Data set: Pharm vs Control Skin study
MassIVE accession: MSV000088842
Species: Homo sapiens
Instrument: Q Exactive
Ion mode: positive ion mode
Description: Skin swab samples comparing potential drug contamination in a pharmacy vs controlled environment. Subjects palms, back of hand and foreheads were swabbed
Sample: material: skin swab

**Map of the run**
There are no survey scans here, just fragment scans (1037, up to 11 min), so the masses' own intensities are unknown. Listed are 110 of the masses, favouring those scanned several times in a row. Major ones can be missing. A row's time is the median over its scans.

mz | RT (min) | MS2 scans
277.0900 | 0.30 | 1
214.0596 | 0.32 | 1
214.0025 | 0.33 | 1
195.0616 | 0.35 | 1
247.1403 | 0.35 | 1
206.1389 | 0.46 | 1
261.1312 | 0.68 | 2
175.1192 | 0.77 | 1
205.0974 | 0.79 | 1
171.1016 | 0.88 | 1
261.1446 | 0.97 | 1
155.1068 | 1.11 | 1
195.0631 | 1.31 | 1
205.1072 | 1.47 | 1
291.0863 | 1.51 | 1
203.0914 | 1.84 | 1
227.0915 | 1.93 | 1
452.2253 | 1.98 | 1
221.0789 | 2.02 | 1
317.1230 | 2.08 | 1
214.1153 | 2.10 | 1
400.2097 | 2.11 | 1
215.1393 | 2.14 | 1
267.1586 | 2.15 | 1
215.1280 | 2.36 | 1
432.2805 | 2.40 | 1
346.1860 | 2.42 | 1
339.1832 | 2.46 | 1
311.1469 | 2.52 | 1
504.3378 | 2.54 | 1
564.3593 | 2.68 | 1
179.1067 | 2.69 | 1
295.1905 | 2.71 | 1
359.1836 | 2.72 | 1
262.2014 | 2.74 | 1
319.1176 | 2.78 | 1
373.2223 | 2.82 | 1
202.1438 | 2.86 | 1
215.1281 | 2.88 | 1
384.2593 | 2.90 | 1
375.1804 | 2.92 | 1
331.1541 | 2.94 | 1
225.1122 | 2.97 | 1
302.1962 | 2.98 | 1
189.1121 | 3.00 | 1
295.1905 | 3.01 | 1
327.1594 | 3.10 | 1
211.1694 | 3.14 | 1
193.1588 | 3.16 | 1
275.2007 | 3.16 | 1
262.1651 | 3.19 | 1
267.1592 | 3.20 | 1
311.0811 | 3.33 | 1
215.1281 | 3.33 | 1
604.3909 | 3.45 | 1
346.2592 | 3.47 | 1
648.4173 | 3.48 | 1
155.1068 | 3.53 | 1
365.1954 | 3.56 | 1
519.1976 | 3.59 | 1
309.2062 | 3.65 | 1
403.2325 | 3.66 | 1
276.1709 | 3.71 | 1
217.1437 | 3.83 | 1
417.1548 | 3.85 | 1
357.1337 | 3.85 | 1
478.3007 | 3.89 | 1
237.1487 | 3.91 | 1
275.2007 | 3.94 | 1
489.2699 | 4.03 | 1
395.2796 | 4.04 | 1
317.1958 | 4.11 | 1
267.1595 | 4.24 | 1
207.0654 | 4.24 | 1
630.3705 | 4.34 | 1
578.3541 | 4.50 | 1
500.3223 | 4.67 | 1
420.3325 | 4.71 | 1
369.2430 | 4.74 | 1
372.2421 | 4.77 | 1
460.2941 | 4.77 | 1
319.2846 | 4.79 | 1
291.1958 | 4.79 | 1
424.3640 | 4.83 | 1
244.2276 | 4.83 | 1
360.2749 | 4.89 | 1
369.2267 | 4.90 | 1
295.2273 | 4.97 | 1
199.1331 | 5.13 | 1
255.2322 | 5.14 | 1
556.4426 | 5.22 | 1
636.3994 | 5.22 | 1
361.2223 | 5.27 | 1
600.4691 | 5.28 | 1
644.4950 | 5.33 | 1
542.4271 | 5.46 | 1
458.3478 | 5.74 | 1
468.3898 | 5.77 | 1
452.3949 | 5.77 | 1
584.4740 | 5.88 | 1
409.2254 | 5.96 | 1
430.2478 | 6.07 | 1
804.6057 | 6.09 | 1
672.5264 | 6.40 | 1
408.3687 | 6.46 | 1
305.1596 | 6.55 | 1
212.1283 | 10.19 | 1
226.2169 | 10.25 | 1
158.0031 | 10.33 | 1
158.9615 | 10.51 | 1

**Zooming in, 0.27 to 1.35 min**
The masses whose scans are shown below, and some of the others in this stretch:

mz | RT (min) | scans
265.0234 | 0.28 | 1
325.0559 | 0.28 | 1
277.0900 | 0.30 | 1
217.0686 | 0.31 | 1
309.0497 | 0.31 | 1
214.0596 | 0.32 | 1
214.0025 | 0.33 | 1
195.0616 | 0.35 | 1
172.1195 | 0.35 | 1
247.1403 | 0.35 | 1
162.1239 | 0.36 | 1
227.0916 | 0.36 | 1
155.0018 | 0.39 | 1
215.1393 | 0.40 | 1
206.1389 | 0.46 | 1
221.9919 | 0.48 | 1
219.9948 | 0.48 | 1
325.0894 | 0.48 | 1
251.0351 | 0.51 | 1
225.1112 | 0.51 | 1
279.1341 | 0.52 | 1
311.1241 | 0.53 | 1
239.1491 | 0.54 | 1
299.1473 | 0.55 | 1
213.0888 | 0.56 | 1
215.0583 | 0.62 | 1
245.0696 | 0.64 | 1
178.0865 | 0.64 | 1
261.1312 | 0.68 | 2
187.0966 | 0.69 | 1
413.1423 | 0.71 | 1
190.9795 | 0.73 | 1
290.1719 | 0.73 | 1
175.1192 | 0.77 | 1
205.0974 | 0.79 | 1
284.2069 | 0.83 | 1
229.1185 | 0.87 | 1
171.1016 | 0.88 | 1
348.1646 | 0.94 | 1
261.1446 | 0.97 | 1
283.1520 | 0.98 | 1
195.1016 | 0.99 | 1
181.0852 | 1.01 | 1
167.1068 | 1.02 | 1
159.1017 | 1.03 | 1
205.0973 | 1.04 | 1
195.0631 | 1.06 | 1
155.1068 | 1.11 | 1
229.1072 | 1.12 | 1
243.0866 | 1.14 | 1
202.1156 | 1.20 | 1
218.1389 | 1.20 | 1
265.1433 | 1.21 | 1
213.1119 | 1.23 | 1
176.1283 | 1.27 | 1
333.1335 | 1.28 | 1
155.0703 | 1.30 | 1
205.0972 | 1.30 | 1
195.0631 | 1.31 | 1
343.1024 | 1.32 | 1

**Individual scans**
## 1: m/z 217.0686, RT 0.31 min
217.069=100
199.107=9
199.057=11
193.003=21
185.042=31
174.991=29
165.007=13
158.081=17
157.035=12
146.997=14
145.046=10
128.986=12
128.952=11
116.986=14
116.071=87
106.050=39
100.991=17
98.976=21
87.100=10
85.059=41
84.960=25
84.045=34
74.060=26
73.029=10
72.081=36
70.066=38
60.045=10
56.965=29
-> Neutral losses: H2O to 199.057, CH4O to 185.042. Small ions: 106.050 C3H8NO3+, 84.045 C4H6NO+, 74.060 C3H8NO+, 73.029 C3H5O2+, 70.066 C4H8N+, 60.045 C2H6NO+. Commonly read as 84.045 (glutamate or glutamine fragment), 70.066 (proline immonium), though other structures fit.

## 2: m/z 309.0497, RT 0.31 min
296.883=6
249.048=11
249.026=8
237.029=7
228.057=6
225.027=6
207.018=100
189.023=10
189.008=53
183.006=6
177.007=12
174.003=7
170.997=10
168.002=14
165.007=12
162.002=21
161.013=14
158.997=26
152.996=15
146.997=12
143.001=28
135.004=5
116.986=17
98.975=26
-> Reads as metal adduct ion. (p = 0.85)

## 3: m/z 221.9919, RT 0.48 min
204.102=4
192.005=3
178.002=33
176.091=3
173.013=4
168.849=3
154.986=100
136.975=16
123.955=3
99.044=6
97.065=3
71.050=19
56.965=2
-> Neutral losses: CO2 to 178.002.

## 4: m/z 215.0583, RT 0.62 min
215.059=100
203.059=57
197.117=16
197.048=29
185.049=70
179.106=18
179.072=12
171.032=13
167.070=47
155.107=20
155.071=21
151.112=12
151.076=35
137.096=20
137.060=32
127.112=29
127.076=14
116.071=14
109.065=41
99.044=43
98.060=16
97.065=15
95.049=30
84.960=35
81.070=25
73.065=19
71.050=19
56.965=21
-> Neutral losses: H2O to 197.048, CH2O to 185.049. Small ions: 151.076 C9H11O2+, 137.060 C8H9O2+, 127.076 C7H11O2+, 109.065 C7H9O+, 99.044 C5H7O2+, 98.060 C5H8NO+, 97.065 C6H9O+, 95.049 C6H7O+, 81.070 C6H9+, 73.065 C4H9O+, 71.050 C4H7O+.

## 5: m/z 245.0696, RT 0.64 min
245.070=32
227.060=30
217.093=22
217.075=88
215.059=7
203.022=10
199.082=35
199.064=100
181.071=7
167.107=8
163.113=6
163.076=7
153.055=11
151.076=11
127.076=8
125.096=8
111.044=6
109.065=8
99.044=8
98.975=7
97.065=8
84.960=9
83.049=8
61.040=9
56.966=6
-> Reads as metal adduct ion. (p = 0.62)

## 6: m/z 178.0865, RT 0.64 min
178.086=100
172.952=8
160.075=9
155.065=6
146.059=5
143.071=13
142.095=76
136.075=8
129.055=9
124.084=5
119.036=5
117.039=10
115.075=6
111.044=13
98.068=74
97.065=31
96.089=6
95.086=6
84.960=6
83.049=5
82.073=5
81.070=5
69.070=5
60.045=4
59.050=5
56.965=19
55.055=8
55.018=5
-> Best ion formula, uncertain: C10H12NO2+. This spectrum alone may not be enough to confirm it. Much of the strong signal is not assigned to this ion.

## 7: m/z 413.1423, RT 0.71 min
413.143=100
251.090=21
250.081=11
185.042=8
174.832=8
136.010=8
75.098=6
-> C17H26NaO10+; most likely C17H26O10 as [M+Na]+. No structure assigned.

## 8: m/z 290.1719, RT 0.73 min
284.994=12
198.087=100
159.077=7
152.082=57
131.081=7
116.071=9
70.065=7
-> Small ions: 131.081 C5H11N2O2+, 116.071 C5H10NO2+, 70.065 C4H8N+.

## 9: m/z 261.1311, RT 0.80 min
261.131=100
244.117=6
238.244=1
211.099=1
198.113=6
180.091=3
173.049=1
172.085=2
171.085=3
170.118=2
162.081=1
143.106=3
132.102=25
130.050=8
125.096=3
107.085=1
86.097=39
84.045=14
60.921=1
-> Small ions: 170.118 C9H16NO2+, 143.106 C8H15O2+, 132.102 C6H14NO2+, 125.096 C8H13O+, 86.097 C5H12N+, 84.045 C4H6NO+. Commonly read as 86.097 (leucine or isoleucine immonium), 84.045 (glutamate or glutamine fragment), though other structures fit.

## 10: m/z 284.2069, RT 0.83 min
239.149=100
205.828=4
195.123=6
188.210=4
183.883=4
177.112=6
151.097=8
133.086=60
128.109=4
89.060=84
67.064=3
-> [M+NH4]+ of C12H26O6; best candidate, uncertain: 3,6,9,12,15-Pentaoxaheptadecan-1-ol, CCOCCOCCOCCOCCOCCO. (p = 0.54). Likely class: Organooxygen compounds.
Possible structures for C12H26O6 [M+NH4]+ (probability): 3,6,9,12,15-Pentaoxaheptadecan-1-ol, CCOCCOCCOCCOCCOCCO 0.54; none of these 0.46
Peak formulas, by exact mass: 89.060 C4H9O2+; 133.086 C6H13O3+; 151.097 C6H15O4+; 195.123 C8H19O5+ (loss of C4H11NO); 239.149 C10H23O6+ (loss of C2H7N)

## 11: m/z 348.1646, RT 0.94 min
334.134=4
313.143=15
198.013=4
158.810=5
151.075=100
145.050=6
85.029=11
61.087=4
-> Best ion formula, uncertain: C15H26NO8+. This scan alone may not settle the call. (p = 0.81).
Possible structures for C15H22O8 [M+NH4]+ (probability): 1-(p-Hydroxyphenyl)propylene glycol 4'-glucoside, CC(O)C(O)c1ccc(OC2OC(CO)C(O)C(O)C2O)cc1 0.13; COc1cccc(OC2OC(CO)C(O)C(O)C2O)c1C(C)O 0.03; none of these 0.84
Peak formulas, by exact mass: 85.029 C4H5O2+; 145.050 C6H9O4+; 151.075 C9H11O2+

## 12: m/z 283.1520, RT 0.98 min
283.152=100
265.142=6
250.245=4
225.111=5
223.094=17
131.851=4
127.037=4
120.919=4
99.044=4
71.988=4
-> Best ion formula, uncertain: C13H24NaO5+. (p = 0.78).
Peak formulas, by exact mass: 99.044 C5H7O2+; 127.037 C4H8NaO3+; 223.094 C10H16NaO4+ (loss of C3H8O); 225.111 C10H18NaO4+ (loss of C3H6O); 265.142 C13H22NaO4+ (loss of H2O); 283.152 C13H24NaO5+ (precursor)

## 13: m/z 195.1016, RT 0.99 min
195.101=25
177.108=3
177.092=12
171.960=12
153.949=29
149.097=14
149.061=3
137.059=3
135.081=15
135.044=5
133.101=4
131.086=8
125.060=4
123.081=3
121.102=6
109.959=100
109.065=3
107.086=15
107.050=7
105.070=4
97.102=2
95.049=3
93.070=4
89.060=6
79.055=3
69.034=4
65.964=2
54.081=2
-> C11H15O3+; most likely C11H14O3 as [M+H]+. No structure assigned. Much of the strong signal is not assigned to this ion.

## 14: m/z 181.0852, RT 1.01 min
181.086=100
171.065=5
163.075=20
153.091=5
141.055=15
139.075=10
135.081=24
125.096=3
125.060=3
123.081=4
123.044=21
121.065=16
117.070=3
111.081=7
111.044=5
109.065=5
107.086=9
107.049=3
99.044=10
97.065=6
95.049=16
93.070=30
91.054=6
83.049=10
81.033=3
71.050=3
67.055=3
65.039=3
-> Neutral losses: H2O to 163.075, C2H2O to 139.075, CH2O2 to 135.081, C2H4O2 to 121.065. Small ions: 153.091 C9H13O2+, 141.055 C7H9O3+, 135.081 C9H11O+, 125.096 C8H13O+, 125.060 C7H9O2+, 123.081 C8H11O+, 123.044 C7H7O2+, 121.065 C8H9O+, 117.070 C9H9+, 111.081 C7H11O+, 111.044 C6H7O2+, 109.065 C7H9O+, 107.086 C8H11+, 107.049 C7H7O+, 99.044 C5H7O2+, 97.065 C6H9O+, 95.049 C6H7O+, 93.070 C7H9+, 91.054 C7H7+, 83.049 C5H7O+, 81.033 C5H5O+, 71.050 C4H7O+, 67.055 C5H7+, 65.039 C5H5+. Commonly read as 91.054 (benzyl or tropylium), though other structures fit.

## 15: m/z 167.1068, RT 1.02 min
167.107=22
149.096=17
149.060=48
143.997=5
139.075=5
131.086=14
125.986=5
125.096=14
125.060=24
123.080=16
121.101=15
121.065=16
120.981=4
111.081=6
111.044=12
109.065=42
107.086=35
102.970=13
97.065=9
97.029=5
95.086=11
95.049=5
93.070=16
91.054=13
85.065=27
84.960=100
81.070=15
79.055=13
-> C10H15O2+; most likely C10H14O2 as [M+H]+. No structure assigned. (p = 0.82).
Peak formulas, by exact mass: 79.055 C6H7+ (loss of C4H8O2); 81.070 C6H9+ (loss of C4H6O2); 85.065 C5H9O+ (loss of C5H6O); 91.054 C7H7+ (loss of C3H8O2); 93.070 C7H9+ (loss of C3H6O2); 95.049 C6H7O+ (loss of C4H8O); 95.086 C7H11+ (loss of C3H4O2); 97.029 C5H5O2+ (loss of C5H10); 97.065 C6H9O+ (loss of C4H6O); 107.086 C8H11+ (loss of C2H4O2); 109.065 C7H9O+ (loss of C3H6O); 111.044 C6H7O2+ (loss of C4H8); 111.081 C7H11O+ (loss of C3H4O); 121.065 C8H9O+ (loss of C2H6O); 121.101 C9H13+ (loss of CH2O2); 123.080 C8H11O+ (loss of C2H4O); 125.060 C7H9O2+ (loss of C3H6); 125.096 C8H13O+ (loss of C2H2O); 131.086 C10H11+ (loss of 2 H2O); 139.075 C8H11O2+ (loss of C2H4); 149.096 C10H13O+ (loss of H2O); 167.107 C10H15O2+ (precursor)

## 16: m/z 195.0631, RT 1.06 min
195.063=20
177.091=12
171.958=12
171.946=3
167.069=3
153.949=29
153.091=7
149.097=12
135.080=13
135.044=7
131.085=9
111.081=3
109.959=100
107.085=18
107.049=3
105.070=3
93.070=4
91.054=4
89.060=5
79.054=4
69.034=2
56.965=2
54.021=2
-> The ion is C8H12NaO4+. This ion alone may not settle the call. Much of the strong signal is not assigned to this ion.

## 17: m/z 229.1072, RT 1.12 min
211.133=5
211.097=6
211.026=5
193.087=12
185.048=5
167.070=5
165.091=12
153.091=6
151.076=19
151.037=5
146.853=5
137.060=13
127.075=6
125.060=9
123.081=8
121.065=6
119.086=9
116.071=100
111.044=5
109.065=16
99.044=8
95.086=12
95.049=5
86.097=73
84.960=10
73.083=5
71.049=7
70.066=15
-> Neutral losses: 2 H2O to 193.087, CH2O2 + H2O to 165.091. Small ions: 153.091 C9H13O2+, 151.076 C9H11O2+, 137.060 C8H9O2+, 125.060 C7H9O2+, 121.065 C8H9O+, 119.086 C9H11+, 111.044 C6H7O2+, 109.065 C7H9O+, 99.044 C5H7O2+, 95.086 C7H11+, 86.097 C5H12N+, 71.049 C4H7O+, 70.066 C4H8N+. Commonly read as 86.097 (leucine or isoleucine immonium), though other structures fit.

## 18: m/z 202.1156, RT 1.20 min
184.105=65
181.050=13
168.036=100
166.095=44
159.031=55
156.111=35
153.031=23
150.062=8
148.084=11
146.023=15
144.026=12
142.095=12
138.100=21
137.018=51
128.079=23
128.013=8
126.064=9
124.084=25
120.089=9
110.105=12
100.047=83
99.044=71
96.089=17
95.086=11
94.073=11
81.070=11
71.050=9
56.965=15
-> The ion is C10H17O4+. The selected precursor is its M+1 isotope peak.

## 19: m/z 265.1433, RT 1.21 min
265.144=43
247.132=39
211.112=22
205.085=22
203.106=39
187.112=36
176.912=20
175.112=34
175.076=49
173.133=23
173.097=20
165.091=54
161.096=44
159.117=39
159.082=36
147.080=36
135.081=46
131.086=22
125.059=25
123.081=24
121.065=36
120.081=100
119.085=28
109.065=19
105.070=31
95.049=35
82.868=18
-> Neutral losses: H2O to 247.132, 3 H2O to 211.112, C6H10O4 to 119.085. Small ions: 173.133 C13H17+, 159.117 C12H15+, 135.081 C9H11O+, 131.086 C10H11+, 125.059 C7H9O2+, 123.081 C8H11O+, 121.065 C8H9O+, 120.081 C8H10N+, 119.085 C9H11+, 109.065 C7H9O+, 105.070 C8H9+, 95.049 C6H7O+. Commonly read as 120.081 (phenylalanine immonium), though other structures fit.

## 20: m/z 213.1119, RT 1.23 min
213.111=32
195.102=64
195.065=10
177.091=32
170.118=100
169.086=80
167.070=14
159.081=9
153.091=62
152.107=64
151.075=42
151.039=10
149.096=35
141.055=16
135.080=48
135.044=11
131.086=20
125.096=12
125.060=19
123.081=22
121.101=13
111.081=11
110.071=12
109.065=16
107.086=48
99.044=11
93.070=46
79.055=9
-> The ion is C11H17O4+. (p = 0.99).
Peak formulas, by exact mass: 79.055 C6H7+; 93.070 C7H9+; 99.044 C5H7O2+; 107.086 C8H11+; 109.065 C7H9O+; 111.081 C7H11O+; 121.101 C9H13+ (loss of C2H4O4); 123.081 C8H11O+ (loss of C3H6O3); 125.060 C7H9O2+ (loss of C4H8O2); 125.096 C8H13O+ (loss of C3H4O3); 131.086 C10H11+; 135.044 C8H7O2+; 135.080 C9H11O+ (loss of C2H6O3); 141.055 C7H9O3+ (loss of C4H8O); 149.096 C10H13O+ (loss of CH2O2 + H2O); 151.039 C8H7O3+; 151.075 C9H11O2+ (loss of C2H6O2); 153.091 C9H13O2+ (loss of C2H4O2); 159.081 C11H11O+ (loss of 3 H2O); 167.070 C9H11O3+ (loss of C2H6O); 169.086 C9H13O3+ (loss of C2H4O); 177.091 C11H13O2+ (loss of 2 H2O); 195.102 C11H15O3+ (loss of H2O); 213.111 C11H17O4+ (precursor)

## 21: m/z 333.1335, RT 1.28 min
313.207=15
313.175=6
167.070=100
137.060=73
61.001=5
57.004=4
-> Best ion formula, uncertain: C18H21O6+. (p = 0.80).
Peak formulas, by exact mass: 137.060 C8H9O2+; 167.070 C9H11O3+

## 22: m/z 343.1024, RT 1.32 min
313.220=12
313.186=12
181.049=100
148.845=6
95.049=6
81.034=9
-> Best ion formula, uncertain: C15H19O9+. (p = 0.74).
Peak formulas, by exact mass: 81.034 C5H5O+; 95.049 C6H7O+; 181.049 C9H9O4+

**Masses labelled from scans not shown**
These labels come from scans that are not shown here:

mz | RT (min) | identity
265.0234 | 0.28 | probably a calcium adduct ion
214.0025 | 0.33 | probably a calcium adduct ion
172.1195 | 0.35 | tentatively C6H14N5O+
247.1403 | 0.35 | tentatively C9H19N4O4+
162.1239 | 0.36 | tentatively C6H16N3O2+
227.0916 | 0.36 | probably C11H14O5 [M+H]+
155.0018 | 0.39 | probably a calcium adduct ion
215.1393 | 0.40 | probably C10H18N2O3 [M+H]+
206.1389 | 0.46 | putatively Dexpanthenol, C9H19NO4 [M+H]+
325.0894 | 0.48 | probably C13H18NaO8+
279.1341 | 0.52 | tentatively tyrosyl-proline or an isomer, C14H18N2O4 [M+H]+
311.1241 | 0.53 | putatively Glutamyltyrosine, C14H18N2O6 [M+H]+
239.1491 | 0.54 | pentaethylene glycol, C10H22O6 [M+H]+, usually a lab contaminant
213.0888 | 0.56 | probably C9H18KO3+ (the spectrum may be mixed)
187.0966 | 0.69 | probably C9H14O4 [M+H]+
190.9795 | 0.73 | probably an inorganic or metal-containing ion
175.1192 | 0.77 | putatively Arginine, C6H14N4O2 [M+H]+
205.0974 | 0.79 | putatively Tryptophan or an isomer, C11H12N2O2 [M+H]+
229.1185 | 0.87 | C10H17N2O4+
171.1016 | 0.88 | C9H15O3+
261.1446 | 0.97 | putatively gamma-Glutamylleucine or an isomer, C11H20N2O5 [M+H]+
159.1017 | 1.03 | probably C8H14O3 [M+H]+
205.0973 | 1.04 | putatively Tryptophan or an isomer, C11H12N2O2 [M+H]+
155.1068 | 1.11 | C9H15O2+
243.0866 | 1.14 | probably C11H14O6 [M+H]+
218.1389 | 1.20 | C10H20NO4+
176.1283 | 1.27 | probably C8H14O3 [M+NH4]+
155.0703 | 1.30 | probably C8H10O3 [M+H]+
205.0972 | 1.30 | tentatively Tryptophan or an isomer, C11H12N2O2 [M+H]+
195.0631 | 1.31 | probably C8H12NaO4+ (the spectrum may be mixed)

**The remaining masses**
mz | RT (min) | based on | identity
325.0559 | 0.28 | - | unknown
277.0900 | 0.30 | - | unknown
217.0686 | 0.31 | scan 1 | unknown
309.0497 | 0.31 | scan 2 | probably a metal adduct ion
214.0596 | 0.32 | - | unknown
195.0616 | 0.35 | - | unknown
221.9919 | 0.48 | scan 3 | unknown
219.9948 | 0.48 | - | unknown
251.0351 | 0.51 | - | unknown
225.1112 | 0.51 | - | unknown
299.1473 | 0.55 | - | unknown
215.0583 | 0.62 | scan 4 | unknown
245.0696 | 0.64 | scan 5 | probably a metal adduct ion
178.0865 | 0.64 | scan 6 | tentatively C10H12NO2+ (the spectrum may be mixed)
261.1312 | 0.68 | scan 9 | unknown
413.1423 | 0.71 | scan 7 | probably C17H26O10 [M+Na]+
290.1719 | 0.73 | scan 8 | unknown
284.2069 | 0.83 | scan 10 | tentatively 3,6,9,12,15-Pentaoxaheptadecan-1-ol, C12H26O6 [M+NH4]+, usually a lab contaminant
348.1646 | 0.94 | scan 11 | tentatively C15H26NO8+
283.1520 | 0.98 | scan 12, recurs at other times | tentatively C13H24NaO5+ (perhaps background, or a peak's tail)
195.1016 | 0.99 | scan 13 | probably C11H14O3 [M+H]+ (the spectrum may be mixed)
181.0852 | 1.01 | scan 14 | unknown
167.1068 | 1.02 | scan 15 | probably C10H14O2 [M+H]+
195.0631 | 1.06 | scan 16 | probably C8H12NaO4+ (the spectrum may be mixed)
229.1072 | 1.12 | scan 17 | unknown
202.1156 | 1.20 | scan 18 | perhaps an isotope peak of C10H17O4+
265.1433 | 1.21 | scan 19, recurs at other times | unknown (perhaps background, or a peak's tail)
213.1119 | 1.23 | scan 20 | C11H17O4+
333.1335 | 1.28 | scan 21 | tentatively C18H21O6+
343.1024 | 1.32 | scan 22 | tentatively C15H19O9+